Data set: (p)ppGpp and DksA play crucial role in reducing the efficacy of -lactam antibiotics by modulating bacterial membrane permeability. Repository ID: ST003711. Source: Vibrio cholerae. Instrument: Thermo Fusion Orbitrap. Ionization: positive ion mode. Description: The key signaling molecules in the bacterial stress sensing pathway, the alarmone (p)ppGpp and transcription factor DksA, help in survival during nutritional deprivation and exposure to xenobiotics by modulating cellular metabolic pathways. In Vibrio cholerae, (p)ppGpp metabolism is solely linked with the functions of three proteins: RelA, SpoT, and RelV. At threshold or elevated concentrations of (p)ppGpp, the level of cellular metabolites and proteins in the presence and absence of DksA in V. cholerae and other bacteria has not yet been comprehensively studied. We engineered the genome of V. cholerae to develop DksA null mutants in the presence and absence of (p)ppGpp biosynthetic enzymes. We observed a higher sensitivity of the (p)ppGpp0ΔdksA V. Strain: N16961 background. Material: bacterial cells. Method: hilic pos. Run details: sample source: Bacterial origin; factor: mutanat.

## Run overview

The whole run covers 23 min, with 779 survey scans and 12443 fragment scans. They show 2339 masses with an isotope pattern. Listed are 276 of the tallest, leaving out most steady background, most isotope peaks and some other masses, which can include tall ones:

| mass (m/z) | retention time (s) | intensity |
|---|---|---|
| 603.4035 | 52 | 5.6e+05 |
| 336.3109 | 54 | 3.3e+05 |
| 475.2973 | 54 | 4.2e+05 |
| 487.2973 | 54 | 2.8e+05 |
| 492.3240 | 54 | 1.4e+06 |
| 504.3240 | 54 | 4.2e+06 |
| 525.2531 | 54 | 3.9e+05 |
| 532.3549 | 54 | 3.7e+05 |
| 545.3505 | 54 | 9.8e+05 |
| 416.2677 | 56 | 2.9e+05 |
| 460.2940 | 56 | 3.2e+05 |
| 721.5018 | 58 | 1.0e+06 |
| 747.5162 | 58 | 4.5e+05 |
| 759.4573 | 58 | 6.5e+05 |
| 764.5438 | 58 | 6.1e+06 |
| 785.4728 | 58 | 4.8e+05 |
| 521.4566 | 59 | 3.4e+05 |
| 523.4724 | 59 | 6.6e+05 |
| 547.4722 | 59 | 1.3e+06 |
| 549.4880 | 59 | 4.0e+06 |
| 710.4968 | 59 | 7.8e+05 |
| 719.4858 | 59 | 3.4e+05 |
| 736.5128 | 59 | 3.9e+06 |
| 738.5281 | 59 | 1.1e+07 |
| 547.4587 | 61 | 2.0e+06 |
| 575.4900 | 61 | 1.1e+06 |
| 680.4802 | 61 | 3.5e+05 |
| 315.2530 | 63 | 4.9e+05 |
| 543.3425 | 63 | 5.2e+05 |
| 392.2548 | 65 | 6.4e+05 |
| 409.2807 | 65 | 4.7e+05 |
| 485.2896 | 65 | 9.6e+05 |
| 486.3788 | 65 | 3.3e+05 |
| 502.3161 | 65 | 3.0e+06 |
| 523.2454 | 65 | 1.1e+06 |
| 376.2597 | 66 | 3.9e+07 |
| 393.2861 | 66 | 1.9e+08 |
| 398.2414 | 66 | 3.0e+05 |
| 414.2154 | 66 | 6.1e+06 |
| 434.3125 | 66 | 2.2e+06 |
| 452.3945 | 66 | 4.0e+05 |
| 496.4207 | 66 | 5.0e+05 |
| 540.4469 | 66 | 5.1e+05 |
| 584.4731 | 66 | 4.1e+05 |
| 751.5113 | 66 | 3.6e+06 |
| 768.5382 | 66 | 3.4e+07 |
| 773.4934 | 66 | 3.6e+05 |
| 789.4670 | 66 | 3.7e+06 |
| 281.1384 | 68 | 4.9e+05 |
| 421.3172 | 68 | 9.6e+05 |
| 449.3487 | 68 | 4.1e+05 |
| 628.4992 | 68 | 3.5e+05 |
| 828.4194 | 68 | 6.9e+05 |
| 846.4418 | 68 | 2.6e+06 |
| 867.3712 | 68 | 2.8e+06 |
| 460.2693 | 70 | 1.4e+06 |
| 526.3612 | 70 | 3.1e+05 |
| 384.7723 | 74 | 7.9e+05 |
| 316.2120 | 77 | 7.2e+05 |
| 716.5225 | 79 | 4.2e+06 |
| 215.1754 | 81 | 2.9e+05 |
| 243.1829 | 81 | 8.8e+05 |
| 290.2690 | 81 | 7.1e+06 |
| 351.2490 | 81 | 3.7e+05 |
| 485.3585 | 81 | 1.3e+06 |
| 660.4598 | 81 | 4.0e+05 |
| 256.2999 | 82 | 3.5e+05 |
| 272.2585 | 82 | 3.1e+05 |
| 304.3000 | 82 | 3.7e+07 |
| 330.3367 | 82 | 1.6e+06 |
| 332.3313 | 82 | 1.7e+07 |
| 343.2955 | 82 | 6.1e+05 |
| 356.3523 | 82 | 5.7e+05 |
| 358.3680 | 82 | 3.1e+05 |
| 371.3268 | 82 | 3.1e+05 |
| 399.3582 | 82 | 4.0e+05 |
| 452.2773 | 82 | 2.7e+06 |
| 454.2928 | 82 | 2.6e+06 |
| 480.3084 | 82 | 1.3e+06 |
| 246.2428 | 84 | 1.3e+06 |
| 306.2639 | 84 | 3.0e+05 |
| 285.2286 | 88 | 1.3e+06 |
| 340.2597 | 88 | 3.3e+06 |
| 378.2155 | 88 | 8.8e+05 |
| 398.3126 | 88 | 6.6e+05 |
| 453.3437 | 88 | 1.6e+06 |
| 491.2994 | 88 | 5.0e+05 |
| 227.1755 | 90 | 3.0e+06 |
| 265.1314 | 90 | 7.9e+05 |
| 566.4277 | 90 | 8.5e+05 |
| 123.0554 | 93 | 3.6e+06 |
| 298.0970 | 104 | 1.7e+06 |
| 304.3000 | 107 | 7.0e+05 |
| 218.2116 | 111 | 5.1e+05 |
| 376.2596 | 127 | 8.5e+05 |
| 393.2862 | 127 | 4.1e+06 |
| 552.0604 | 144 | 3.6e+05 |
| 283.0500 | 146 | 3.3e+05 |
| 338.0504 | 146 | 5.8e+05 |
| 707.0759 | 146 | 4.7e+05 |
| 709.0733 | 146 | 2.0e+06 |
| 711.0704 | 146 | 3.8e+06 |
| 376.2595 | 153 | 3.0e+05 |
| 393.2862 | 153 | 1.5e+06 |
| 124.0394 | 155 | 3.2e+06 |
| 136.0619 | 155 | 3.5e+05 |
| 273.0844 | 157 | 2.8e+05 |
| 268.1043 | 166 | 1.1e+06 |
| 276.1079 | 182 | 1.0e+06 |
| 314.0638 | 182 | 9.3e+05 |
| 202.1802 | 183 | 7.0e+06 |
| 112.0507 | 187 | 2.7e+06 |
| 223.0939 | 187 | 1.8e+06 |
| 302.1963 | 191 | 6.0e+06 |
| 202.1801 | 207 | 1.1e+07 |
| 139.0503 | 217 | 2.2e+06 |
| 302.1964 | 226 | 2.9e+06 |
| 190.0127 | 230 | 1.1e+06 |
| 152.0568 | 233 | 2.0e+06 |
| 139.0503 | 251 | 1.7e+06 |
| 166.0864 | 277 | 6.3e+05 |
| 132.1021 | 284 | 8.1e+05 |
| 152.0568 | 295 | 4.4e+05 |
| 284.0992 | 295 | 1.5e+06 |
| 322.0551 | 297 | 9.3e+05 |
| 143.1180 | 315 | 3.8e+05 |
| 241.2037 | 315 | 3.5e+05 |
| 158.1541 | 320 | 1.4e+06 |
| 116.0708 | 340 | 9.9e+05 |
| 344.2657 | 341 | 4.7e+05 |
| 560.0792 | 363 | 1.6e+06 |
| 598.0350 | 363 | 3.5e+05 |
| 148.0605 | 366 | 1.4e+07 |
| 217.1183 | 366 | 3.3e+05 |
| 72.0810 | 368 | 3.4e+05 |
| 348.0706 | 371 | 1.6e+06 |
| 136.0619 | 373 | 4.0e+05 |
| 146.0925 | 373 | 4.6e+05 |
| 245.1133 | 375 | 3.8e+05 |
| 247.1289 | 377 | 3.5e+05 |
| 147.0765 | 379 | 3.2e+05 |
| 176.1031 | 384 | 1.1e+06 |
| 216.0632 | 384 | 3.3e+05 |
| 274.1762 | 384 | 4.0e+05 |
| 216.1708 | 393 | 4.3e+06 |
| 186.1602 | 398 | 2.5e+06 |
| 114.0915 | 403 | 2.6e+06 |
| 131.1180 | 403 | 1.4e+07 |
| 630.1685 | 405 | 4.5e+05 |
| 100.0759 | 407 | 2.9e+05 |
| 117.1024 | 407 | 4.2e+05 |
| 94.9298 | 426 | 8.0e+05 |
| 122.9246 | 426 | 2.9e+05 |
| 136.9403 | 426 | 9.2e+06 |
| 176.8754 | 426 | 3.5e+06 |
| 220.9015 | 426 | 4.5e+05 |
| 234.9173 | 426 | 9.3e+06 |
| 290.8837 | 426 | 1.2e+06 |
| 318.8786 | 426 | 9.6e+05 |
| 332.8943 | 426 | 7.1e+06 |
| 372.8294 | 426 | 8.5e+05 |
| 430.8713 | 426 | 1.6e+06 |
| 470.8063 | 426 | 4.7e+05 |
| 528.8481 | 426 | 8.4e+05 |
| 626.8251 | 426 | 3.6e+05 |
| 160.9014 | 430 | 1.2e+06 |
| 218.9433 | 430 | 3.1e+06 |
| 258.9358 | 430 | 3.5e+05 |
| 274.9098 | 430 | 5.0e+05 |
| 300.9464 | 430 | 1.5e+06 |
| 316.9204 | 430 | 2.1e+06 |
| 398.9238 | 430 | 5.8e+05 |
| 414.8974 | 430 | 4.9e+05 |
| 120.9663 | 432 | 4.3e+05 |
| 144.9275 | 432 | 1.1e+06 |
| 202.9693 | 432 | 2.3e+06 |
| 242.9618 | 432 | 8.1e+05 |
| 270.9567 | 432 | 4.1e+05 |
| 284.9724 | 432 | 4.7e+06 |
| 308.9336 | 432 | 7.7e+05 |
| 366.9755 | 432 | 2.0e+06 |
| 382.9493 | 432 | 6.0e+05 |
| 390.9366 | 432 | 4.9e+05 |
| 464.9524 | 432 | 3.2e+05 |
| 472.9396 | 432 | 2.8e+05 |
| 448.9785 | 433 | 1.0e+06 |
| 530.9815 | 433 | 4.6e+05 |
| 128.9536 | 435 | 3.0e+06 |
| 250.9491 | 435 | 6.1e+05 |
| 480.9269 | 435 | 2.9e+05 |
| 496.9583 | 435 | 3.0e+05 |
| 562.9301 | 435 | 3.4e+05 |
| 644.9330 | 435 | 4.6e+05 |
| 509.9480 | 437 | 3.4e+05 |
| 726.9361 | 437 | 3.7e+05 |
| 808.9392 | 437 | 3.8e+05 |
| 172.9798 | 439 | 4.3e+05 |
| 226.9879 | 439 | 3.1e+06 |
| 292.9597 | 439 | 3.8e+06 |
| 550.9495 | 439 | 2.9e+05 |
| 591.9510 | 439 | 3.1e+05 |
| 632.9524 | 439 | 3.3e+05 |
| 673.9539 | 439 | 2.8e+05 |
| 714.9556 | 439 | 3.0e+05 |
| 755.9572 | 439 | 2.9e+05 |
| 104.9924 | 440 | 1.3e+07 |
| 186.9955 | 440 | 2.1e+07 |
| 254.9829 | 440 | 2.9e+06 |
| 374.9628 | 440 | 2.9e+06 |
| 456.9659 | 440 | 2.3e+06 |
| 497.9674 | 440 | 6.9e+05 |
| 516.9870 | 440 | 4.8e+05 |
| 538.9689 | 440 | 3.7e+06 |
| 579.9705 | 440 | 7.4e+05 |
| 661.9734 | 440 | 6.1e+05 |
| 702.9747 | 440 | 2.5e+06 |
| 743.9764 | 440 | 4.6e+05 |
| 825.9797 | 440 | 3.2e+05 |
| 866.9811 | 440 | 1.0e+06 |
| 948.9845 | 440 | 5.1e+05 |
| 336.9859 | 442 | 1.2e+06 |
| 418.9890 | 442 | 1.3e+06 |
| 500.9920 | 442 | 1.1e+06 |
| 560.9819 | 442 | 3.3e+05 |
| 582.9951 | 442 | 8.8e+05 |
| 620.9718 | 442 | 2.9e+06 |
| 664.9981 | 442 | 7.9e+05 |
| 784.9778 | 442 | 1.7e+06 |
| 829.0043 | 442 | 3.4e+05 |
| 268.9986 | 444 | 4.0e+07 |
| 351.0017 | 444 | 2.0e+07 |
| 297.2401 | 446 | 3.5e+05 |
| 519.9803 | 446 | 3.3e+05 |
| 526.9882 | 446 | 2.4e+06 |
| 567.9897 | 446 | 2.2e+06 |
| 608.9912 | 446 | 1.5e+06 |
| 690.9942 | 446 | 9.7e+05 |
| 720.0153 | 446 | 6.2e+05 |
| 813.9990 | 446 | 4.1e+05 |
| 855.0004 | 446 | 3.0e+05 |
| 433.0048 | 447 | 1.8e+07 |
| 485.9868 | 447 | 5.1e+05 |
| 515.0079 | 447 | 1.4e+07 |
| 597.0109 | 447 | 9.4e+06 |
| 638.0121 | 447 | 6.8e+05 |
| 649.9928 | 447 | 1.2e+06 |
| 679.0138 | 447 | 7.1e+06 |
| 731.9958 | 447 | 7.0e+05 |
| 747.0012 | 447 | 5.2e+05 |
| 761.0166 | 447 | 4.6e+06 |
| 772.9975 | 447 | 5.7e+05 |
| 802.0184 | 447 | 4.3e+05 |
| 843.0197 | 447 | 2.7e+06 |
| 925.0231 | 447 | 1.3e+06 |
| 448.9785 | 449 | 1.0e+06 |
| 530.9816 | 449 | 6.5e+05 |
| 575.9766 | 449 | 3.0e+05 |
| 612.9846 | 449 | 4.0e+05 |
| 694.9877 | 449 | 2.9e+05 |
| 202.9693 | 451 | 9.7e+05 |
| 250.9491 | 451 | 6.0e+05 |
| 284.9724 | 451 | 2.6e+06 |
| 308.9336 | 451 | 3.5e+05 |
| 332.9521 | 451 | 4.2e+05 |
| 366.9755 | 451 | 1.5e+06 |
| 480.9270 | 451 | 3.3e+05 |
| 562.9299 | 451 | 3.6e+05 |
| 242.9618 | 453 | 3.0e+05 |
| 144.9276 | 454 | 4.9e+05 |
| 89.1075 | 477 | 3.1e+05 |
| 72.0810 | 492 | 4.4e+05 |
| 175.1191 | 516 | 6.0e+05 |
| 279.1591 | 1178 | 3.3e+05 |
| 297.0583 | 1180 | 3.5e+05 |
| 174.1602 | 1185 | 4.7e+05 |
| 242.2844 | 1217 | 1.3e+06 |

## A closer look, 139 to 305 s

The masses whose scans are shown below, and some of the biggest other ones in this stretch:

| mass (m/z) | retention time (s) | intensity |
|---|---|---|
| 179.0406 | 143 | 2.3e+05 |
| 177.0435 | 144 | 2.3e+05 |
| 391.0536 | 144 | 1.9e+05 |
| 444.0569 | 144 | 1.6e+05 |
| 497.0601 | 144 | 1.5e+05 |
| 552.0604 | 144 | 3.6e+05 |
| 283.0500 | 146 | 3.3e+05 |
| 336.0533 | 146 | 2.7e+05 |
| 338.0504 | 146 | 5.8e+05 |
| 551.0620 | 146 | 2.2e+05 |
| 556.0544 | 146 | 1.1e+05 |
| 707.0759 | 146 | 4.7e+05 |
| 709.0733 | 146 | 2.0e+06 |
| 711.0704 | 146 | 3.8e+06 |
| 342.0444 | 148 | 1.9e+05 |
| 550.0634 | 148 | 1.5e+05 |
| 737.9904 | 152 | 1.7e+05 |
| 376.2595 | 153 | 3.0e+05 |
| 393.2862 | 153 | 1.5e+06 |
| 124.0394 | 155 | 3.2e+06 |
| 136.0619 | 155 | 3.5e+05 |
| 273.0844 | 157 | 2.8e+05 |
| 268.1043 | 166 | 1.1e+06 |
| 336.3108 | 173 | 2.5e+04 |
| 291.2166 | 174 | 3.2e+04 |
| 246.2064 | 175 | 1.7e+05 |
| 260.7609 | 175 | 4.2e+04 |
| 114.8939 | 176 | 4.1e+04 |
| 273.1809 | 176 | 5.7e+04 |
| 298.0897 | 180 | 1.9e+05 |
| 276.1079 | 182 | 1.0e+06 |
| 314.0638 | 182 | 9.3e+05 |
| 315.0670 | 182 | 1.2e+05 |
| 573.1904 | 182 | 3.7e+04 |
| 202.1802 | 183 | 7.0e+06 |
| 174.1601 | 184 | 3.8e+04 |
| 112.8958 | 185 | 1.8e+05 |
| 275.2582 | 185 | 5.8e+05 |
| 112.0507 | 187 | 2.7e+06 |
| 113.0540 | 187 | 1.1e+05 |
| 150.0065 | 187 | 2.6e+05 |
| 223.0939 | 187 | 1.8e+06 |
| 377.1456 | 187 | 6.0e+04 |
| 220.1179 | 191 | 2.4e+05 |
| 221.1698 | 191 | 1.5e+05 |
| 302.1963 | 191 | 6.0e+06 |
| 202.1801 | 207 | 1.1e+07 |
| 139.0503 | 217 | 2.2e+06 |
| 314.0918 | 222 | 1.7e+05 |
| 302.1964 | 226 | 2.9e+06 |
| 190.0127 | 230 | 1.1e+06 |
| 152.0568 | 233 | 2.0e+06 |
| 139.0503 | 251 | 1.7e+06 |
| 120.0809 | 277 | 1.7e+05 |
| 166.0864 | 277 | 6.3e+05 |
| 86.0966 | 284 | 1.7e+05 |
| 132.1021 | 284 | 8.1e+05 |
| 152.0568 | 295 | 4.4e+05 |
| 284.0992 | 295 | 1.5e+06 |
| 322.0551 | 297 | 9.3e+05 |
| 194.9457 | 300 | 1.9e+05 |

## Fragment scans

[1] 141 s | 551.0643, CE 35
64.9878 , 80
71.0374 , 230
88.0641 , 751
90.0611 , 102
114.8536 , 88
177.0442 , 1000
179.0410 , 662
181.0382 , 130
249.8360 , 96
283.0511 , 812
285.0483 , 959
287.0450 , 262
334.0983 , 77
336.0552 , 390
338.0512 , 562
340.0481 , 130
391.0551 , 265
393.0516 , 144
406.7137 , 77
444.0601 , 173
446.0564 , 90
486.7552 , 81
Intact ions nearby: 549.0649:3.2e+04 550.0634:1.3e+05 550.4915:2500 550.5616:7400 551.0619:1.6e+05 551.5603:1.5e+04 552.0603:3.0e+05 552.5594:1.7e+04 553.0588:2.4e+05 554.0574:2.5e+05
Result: Tentative formulas, best first: C26H14F3N4O5S+ 0.09.

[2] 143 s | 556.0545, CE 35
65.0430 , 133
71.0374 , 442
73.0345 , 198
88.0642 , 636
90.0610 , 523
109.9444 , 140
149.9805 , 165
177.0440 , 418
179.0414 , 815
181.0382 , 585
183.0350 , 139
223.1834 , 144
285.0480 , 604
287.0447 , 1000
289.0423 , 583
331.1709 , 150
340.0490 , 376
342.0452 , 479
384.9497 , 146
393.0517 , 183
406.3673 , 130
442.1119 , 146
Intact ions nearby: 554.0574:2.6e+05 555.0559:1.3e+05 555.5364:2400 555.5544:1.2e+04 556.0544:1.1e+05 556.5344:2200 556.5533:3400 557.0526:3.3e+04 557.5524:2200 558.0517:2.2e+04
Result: Tentative formulas, best first: C17H22N3O14S2+ 0.23.

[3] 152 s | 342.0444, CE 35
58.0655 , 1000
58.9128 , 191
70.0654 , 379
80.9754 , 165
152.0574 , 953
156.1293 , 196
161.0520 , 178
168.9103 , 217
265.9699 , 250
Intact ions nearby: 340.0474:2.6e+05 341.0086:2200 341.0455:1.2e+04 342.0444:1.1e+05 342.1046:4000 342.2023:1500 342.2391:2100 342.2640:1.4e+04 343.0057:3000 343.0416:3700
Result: Unassigned.

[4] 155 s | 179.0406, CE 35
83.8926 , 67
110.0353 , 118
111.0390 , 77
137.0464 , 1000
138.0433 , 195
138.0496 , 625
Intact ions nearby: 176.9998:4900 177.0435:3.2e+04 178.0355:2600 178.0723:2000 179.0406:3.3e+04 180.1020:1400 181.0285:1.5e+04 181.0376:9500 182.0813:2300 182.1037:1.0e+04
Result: Not annotated.

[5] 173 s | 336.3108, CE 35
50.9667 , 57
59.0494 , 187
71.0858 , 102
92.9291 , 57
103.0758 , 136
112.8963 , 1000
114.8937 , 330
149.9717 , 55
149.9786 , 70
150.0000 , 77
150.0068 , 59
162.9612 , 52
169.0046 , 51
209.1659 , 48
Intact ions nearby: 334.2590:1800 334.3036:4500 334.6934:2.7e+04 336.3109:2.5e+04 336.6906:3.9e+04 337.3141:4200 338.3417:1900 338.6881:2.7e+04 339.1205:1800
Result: No confident match or formula. The spectrum may be mixed.

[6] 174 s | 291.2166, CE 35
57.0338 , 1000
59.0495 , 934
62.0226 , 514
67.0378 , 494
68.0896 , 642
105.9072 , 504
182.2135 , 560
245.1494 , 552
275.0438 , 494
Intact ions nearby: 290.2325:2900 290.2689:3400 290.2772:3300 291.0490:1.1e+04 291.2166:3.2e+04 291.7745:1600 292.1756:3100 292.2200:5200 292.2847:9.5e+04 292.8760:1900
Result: Tentative composition C15H31O5+. Some main peaks are unassigned, so the spectrum may be mixed.

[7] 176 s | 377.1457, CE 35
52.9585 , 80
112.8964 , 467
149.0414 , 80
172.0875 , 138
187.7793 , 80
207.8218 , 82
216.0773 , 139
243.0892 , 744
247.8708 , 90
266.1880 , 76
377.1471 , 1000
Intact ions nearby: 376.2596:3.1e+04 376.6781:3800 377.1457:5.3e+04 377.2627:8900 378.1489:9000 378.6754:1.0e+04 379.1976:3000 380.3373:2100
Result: [M+H]+ of C17H20N4O6; best candidate, uncertain: Riboflavin, Cc1cc2nc3c(=O)[nH]c(=O)nc-3n(CC(O)C(O)C(O)CO)c2cc1C. Likely class: Pteridines and derivatives. This scan alone may not settle the call.
Fragment ions:
377.1471 = C17H21N4O6+ precursor
243.0892 = C12H11N4O2+ (C5H10O4 lost)
216.0773 = C11H10N3O2+ (C6H11NO4 lost)
172.0875 = C10H10N3+
Possible structures for C17H20N4O6 [M+H]+ (probability):
Riboflavin, Cc1cc2nc3c(=O)[nH]c(=O)nc-3n(CC(O)C(O)C(O)CO)c2cc1C, p=0.52
Cc1ccc2c(nc3c(=O)[nH]c(=O)nc-3n2CC(O)C(O)C(O)CO)c1C, p=0.09
something else, p=0.39

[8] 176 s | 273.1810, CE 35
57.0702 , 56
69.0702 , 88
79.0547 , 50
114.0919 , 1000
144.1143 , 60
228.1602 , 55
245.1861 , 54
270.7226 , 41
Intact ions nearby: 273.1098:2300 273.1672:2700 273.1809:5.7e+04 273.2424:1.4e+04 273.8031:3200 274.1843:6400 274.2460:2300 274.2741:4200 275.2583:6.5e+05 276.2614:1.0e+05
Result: C13H25N2O4+; most likely C13H24N2O4 as [M+H]+. No structure assigned.
Fragment ions:
245.1861 = C12H25N2O3+ (CO lost)
228.1602 = C12H22NO3+ (CH3NO lost)
114.0919 = C6H12NO+ (C7H13NO3 lost)
79.0547 = C6H7+ (C7H18N2O4 lost)
69.0702 = C5H9+
57.0702 = C4H9+
Possible structures for C13H24N2O4 [M+H]+ (probability):
6-(6-formamidohexanoylamino)hexanoic acid, O=CNCCCCCC(=O)NCCCCCC(=O)O (in silico), p=0.10
something else, p=0.90

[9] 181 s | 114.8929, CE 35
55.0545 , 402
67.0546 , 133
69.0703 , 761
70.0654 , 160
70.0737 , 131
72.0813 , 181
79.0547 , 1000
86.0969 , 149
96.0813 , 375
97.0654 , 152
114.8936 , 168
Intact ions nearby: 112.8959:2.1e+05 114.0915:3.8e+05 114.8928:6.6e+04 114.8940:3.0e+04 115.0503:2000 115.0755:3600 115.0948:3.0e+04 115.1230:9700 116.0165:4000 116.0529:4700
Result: No annotation. The spectrum may be mixed.

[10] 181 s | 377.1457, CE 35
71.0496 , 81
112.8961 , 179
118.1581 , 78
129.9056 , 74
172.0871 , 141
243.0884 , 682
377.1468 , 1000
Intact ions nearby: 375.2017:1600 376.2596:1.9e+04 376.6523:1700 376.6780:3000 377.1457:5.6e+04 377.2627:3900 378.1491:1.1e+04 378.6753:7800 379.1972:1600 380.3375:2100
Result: [M+H]+ of C17H20N4O6; best candidate, uncertain: Riboflavin, Cc1cc2nc3c(=O)[nH]c(=O)nc-3n(CC(O)C(O)C(O)CO)c2cc1C. Likely class: Pteridines and derivatives.
Fragment ions:
377.1468 = C17H21N4O6+ precursor
172.0871 = C10H10N3+
71.0496 = C4H7O+
Possible structures for C17H20N4O6 [M+H]+ (probability):
Riboflavin, Cc1cc2nc3c(=O)[nH]c(=O)nc-3n(CC(O)C(O)C(O)CO)c2cc1C, p=0.63
Cc1cc2nc3[nH]c(=O)n(CC(O)C(O)C(O)CO)c(=O)c3nc2cc1C, p=0.08
Cc1cc2nc(-c3nnco3)c(=O)n(CC(O)C(O)C(O)CO)c2cc1C, p=0.07
Cc1cccc2c1nc1c(=O)n(C)c(=O)nc-1n2CC(O)C(O)C(O)CO, p=0.05
something else, p=0.17

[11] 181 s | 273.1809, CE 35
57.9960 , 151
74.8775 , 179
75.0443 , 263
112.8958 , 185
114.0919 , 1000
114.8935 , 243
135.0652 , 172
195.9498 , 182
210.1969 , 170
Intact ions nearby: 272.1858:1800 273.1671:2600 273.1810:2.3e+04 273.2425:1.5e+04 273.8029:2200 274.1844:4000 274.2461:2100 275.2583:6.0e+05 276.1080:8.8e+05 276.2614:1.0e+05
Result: Tentative composition C13H25N2O4+.
Fragment ions:
135.0652 = C5H11O4+ (C8H14N2 lost)
114.0919 = C6H12NO+ (C7H13NO3 lost)
75.0443 = C3H7O2+ (C10H18N2O2 lost)

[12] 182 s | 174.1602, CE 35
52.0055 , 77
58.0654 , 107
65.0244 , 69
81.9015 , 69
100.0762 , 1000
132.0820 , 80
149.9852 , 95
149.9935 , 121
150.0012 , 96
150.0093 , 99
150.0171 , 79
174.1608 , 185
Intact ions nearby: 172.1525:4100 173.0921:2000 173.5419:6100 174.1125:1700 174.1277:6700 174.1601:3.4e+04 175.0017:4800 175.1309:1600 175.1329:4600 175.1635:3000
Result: C8H20N3O+; most likely C8H19N3O as [M+H]+. No structure assigned. Likely class: Carboxylic acids and derivatives.
Fragment ions:
174.1608 = C8H20N3O+ precursor
100.0762 = C5H10NO+ (C3H10N2 lost)
58.0654 = C3H8N+ (C5H12N2O lost)
Possible structures for C8H19N3O [M+H]+ (probability):
N-[3-(3-aminopropylamino)propyl]acetamide, CC(=O)NCCCNCCCN, p=0.17
something else, p=0.83

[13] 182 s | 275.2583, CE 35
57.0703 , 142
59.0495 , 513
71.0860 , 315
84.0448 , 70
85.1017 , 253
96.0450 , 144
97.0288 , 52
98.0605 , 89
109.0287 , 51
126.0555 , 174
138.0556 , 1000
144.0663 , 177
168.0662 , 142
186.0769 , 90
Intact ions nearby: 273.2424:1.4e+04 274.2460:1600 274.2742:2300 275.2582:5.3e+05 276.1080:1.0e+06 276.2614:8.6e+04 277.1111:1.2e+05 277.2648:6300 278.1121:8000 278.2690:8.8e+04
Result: C16H35O3+; most likely C16H34O3 as [M+H]+. No structure assigned. Some main peaks are unassigned, so the spectrum may be mixed.

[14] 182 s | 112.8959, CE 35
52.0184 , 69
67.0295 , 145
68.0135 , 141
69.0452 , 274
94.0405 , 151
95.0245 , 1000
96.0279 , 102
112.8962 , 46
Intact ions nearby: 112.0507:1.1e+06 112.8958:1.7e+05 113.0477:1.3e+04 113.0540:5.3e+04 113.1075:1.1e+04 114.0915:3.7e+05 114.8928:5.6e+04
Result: Unknown.

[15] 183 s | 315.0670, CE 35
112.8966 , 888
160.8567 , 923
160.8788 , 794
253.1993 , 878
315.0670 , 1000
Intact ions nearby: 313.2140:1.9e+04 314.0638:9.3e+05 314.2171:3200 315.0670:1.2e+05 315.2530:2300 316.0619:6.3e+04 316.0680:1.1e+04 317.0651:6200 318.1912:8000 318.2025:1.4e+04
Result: Likely inorganic or metal-containing ion.

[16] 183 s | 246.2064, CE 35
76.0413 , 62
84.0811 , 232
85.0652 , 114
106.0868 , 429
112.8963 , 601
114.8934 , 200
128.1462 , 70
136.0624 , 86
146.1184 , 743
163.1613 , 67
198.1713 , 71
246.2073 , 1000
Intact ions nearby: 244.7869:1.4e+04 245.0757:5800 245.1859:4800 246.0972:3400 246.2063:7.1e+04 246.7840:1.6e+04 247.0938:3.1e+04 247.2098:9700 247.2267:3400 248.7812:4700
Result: C13H28NO3+; most likely C13H27NO3 as [M+H]+. No structure assigned. This scan alone may not settle the call.
Fragment ions:
246.2073 = C13H28NO3+ precursor
146.1184 = C7H16NO2+ (C6H12O lost)
106.0868 = C4H12NO2+ (C9H16O lost)
85.0652 = C5H9O+ (C8H19NO2 lost)
84.0811 = C5H10N+ (C8H18O3 lost)
Possible structures for C13H27NO3 [M+H]+ (probability):
CC1(C)CC(O)CC(C)(C)N1CCOCCO (in silico), p=0.13
CC(C)(O)CON1C(C)(C)CC(O)CC1(C)C, p=0.05
CC1(C)CC(O)CC(C)(C)N1C(C)(O)CCO, p=0.04
something else, p=0.78

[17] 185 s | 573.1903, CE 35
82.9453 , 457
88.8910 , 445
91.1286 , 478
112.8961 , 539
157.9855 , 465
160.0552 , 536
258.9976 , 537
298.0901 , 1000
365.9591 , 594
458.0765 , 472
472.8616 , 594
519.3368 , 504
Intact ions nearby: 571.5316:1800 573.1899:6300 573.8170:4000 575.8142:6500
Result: Tentative composition C22H34N2NaO14+. Another ion of the same compound would help confirm this. Some main peaks are unassigned, so the spectrum may be mixed.

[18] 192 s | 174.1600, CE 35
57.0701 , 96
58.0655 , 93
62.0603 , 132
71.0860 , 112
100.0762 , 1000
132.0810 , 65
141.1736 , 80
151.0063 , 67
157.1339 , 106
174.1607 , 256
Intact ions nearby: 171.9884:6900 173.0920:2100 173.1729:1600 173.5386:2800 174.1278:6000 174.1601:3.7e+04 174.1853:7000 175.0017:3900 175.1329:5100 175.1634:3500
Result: Tentatively N-[3-(3-aminopropylamino)propyl]acetamide, CC(=O)NCCCNCCCN or a related isomer (C8H19N3O, [M+H]+). Likely class: Carboxylic acids and derivatives.
Fragment ions:
174.1607 = C8H20N3O+ precursor
157.1339 = C8H17N2O+ (NH3 lost)
100.0762 = C5H10NO+ (C3H10N2 lost)
71.0860 = C5H11+ (C3H9N3O lost)
62.0603 = C2H8NO+ (C6H12N2 lost)
58.0655 = C3H8N+ (C5H12N2O lost)
57.0701 = C4H9+ (C4H11N3O lost)
Possible structures for C8H19N3O [M+H]+ (probability):
N-[3-(3-aminopropylamino)propyl]acetamide, CC(=O)NCCCNCCCN, p=0.36
something else, p=0.64

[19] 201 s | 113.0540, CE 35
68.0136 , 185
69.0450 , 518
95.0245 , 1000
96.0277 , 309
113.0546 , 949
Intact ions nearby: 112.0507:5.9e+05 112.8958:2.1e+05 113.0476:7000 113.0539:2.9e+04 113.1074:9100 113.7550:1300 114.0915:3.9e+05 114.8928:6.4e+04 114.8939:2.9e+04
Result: [M+H]+ of C4H5N3O, probably Cytosine, N=c1ccnc(O)[nH]1. Likely class: Diazines. What was isolated is the M+1 isotope of that ion. The spectrum may be mixed.

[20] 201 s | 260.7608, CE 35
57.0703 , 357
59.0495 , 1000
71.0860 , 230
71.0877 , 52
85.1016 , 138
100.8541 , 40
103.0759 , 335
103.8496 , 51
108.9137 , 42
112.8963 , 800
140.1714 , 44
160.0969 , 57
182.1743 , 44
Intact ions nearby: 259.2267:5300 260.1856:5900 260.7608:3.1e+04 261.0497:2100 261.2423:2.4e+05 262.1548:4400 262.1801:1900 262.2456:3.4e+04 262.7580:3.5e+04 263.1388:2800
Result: No confident match or formula. The spectrum may be mixed.

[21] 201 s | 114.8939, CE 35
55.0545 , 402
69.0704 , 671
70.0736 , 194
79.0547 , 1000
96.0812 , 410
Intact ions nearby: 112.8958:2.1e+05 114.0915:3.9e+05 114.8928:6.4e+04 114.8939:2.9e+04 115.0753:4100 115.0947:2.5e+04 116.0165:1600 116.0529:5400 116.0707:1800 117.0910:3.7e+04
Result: Unassigned. The spectrum may be mixed.

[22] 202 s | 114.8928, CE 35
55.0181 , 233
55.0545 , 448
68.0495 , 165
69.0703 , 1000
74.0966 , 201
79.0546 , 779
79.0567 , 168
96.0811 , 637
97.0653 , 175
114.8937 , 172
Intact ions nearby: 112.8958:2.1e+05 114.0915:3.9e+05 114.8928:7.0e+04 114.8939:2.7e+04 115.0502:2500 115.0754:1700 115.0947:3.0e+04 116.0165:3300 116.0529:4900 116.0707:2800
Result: No annotation.

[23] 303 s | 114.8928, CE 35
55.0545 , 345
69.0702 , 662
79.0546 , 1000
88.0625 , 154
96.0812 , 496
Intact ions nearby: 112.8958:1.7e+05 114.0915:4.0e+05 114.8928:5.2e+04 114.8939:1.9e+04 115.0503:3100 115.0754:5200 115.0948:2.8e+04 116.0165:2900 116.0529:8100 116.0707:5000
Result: Unknown. The spectrum may be mixed.

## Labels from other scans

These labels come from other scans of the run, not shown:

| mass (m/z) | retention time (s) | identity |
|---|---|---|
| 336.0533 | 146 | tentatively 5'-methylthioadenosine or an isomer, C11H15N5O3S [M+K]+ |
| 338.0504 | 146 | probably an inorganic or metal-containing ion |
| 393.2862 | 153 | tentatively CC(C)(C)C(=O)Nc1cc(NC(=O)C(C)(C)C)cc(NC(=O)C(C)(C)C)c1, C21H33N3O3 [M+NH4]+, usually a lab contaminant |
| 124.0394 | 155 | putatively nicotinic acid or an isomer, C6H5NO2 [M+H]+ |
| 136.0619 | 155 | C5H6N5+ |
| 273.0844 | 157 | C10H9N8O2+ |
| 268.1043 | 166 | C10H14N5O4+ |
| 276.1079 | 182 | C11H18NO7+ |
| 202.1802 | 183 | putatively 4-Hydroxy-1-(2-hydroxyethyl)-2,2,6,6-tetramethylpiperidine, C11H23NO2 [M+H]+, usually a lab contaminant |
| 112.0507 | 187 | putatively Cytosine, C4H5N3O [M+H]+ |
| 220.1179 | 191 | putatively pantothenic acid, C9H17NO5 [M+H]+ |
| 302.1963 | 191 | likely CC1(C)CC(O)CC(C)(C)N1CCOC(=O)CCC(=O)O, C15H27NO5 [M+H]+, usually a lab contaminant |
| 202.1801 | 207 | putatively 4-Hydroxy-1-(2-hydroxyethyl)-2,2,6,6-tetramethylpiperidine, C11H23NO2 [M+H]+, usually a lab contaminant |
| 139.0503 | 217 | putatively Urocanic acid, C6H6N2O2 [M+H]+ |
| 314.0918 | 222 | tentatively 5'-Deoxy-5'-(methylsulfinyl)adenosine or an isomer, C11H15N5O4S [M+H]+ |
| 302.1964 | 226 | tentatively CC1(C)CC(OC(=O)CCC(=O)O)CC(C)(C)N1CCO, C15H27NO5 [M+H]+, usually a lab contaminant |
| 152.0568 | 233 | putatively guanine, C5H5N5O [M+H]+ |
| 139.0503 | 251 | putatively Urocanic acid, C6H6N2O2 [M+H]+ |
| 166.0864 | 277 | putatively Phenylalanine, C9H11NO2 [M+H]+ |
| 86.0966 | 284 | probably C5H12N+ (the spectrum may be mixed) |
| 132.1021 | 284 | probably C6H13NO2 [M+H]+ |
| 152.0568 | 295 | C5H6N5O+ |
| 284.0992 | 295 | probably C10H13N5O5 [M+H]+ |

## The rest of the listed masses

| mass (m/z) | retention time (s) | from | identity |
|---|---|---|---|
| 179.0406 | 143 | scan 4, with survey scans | probably an isotope peak of 177.0435 |
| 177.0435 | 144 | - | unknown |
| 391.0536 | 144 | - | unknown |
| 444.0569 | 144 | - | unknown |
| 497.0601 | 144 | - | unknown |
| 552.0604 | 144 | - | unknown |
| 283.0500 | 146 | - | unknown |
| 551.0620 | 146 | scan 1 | unknown |
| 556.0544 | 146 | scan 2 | unknown |
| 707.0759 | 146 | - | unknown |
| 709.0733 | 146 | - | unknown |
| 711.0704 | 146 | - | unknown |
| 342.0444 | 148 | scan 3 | unknown |
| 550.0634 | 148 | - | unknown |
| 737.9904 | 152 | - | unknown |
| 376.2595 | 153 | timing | probably [M+H]+ of the molecule that gives 393.2862 (C21H33N3O3), usually a lab contaminant |
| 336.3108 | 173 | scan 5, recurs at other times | unknown (perhaps background, or a peak's tail) |
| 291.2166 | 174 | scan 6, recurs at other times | tentatively C15H31O5+ (the spectrum may be mixed) (perhaps background, or a peak's tail) |
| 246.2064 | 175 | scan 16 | probably C13H27NO3 [M+H]+ |
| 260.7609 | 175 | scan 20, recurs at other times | unknown (perhaps background, or a peak's tail) |
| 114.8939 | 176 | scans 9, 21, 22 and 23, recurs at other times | unknown (perhaps background, or a peak's tail) |
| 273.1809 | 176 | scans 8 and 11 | probably C13H24N2O4 [M+H]+ |
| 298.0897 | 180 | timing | probably [M+Na]+ of the molecule that gives 276.1079 (C11H17NO7) |
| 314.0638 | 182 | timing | probably [M+K]+ of the molecule that gives 276.1079 (C11H17NO7) |
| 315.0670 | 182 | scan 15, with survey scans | probably an isotope peak of 314.0638 |
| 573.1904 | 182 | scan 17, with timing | probably [2M+Na]+ of the molecule that gives 276.1079 (C11H17NO7) |
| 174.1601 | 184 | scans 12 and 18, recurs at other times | tentatively N-[3-(3-aminopropylamino)propyl]acetamide or an isomer, C8H19N3O [M+H]+ (perhaps background, or a peak's tail) |
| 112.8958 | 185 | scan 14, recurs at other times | unknown (perhaps background, or a peak's tail) |
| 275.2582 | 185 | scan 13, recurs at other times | probably C16H34O3 [M+H]+ (the spectrum may be mixed) (perhaps background, or a peak's tail) |
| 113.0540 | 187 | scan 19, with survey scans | probably an isotope peak of 112.0507 |
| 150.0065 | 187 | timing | probably [M+K]+ of the molecule that gives 112.0507 (putatively Cytosine) |
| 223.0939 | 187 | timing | probably [2M+H]+ of the molecule that gives 112.0507 (putatively Cytosine) |
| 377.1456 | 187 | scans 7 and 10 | tentatively Riboflavin, C17H20N4O6 [M+H]+ |
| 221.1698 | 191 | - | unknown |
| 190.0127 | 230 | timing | probably [M+K]+ of the molecule that gives 152.0568 (putatively guanine) |
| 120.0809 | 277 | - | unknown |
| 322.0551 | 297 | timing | probably [M+K]+ of the molecule that gives 284.0992 (C10H13N5O5) |
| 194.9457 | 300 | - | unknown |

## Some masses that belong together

- At 153 s, 2 masses probably come from one molecule, tentatively CC(C)(C)C(=O)Nc1cc(NC(=O)C(C)(C)C)cc(NC(=O)C(C)(C)C)c1 (C21H33N3O3), usually a lab contaminant: 393.2862 [M+NH4]+ and 376.2595 [M+H]+.
- At 182 s, 4 masses probably come from one molecule, C11H17NO7: 276.1079 [M+H]+, 298.0897 [M+Na]+, 314.0638 [M+K]+ and 573.1904 [2M+Na]+.
- At 187 s, 3 masses probably come from one molecule, putatively Cytosine (C4H5N3O): 112.0507 [M+H]+, 150.0065 [M+K]+ and 223.0939 [2M+H]+.
- At 233 s, 2 masses probably come from one molecule, putatively guanine (C5H5N5O): 152.0568 [M+H]+ and 190.0127 [M+K]+.
- At 295 s, 2 masses probably come from one molecule, C10H13N5O5: 284.0992 [M+H]+ and 322.0551 [M+K]+.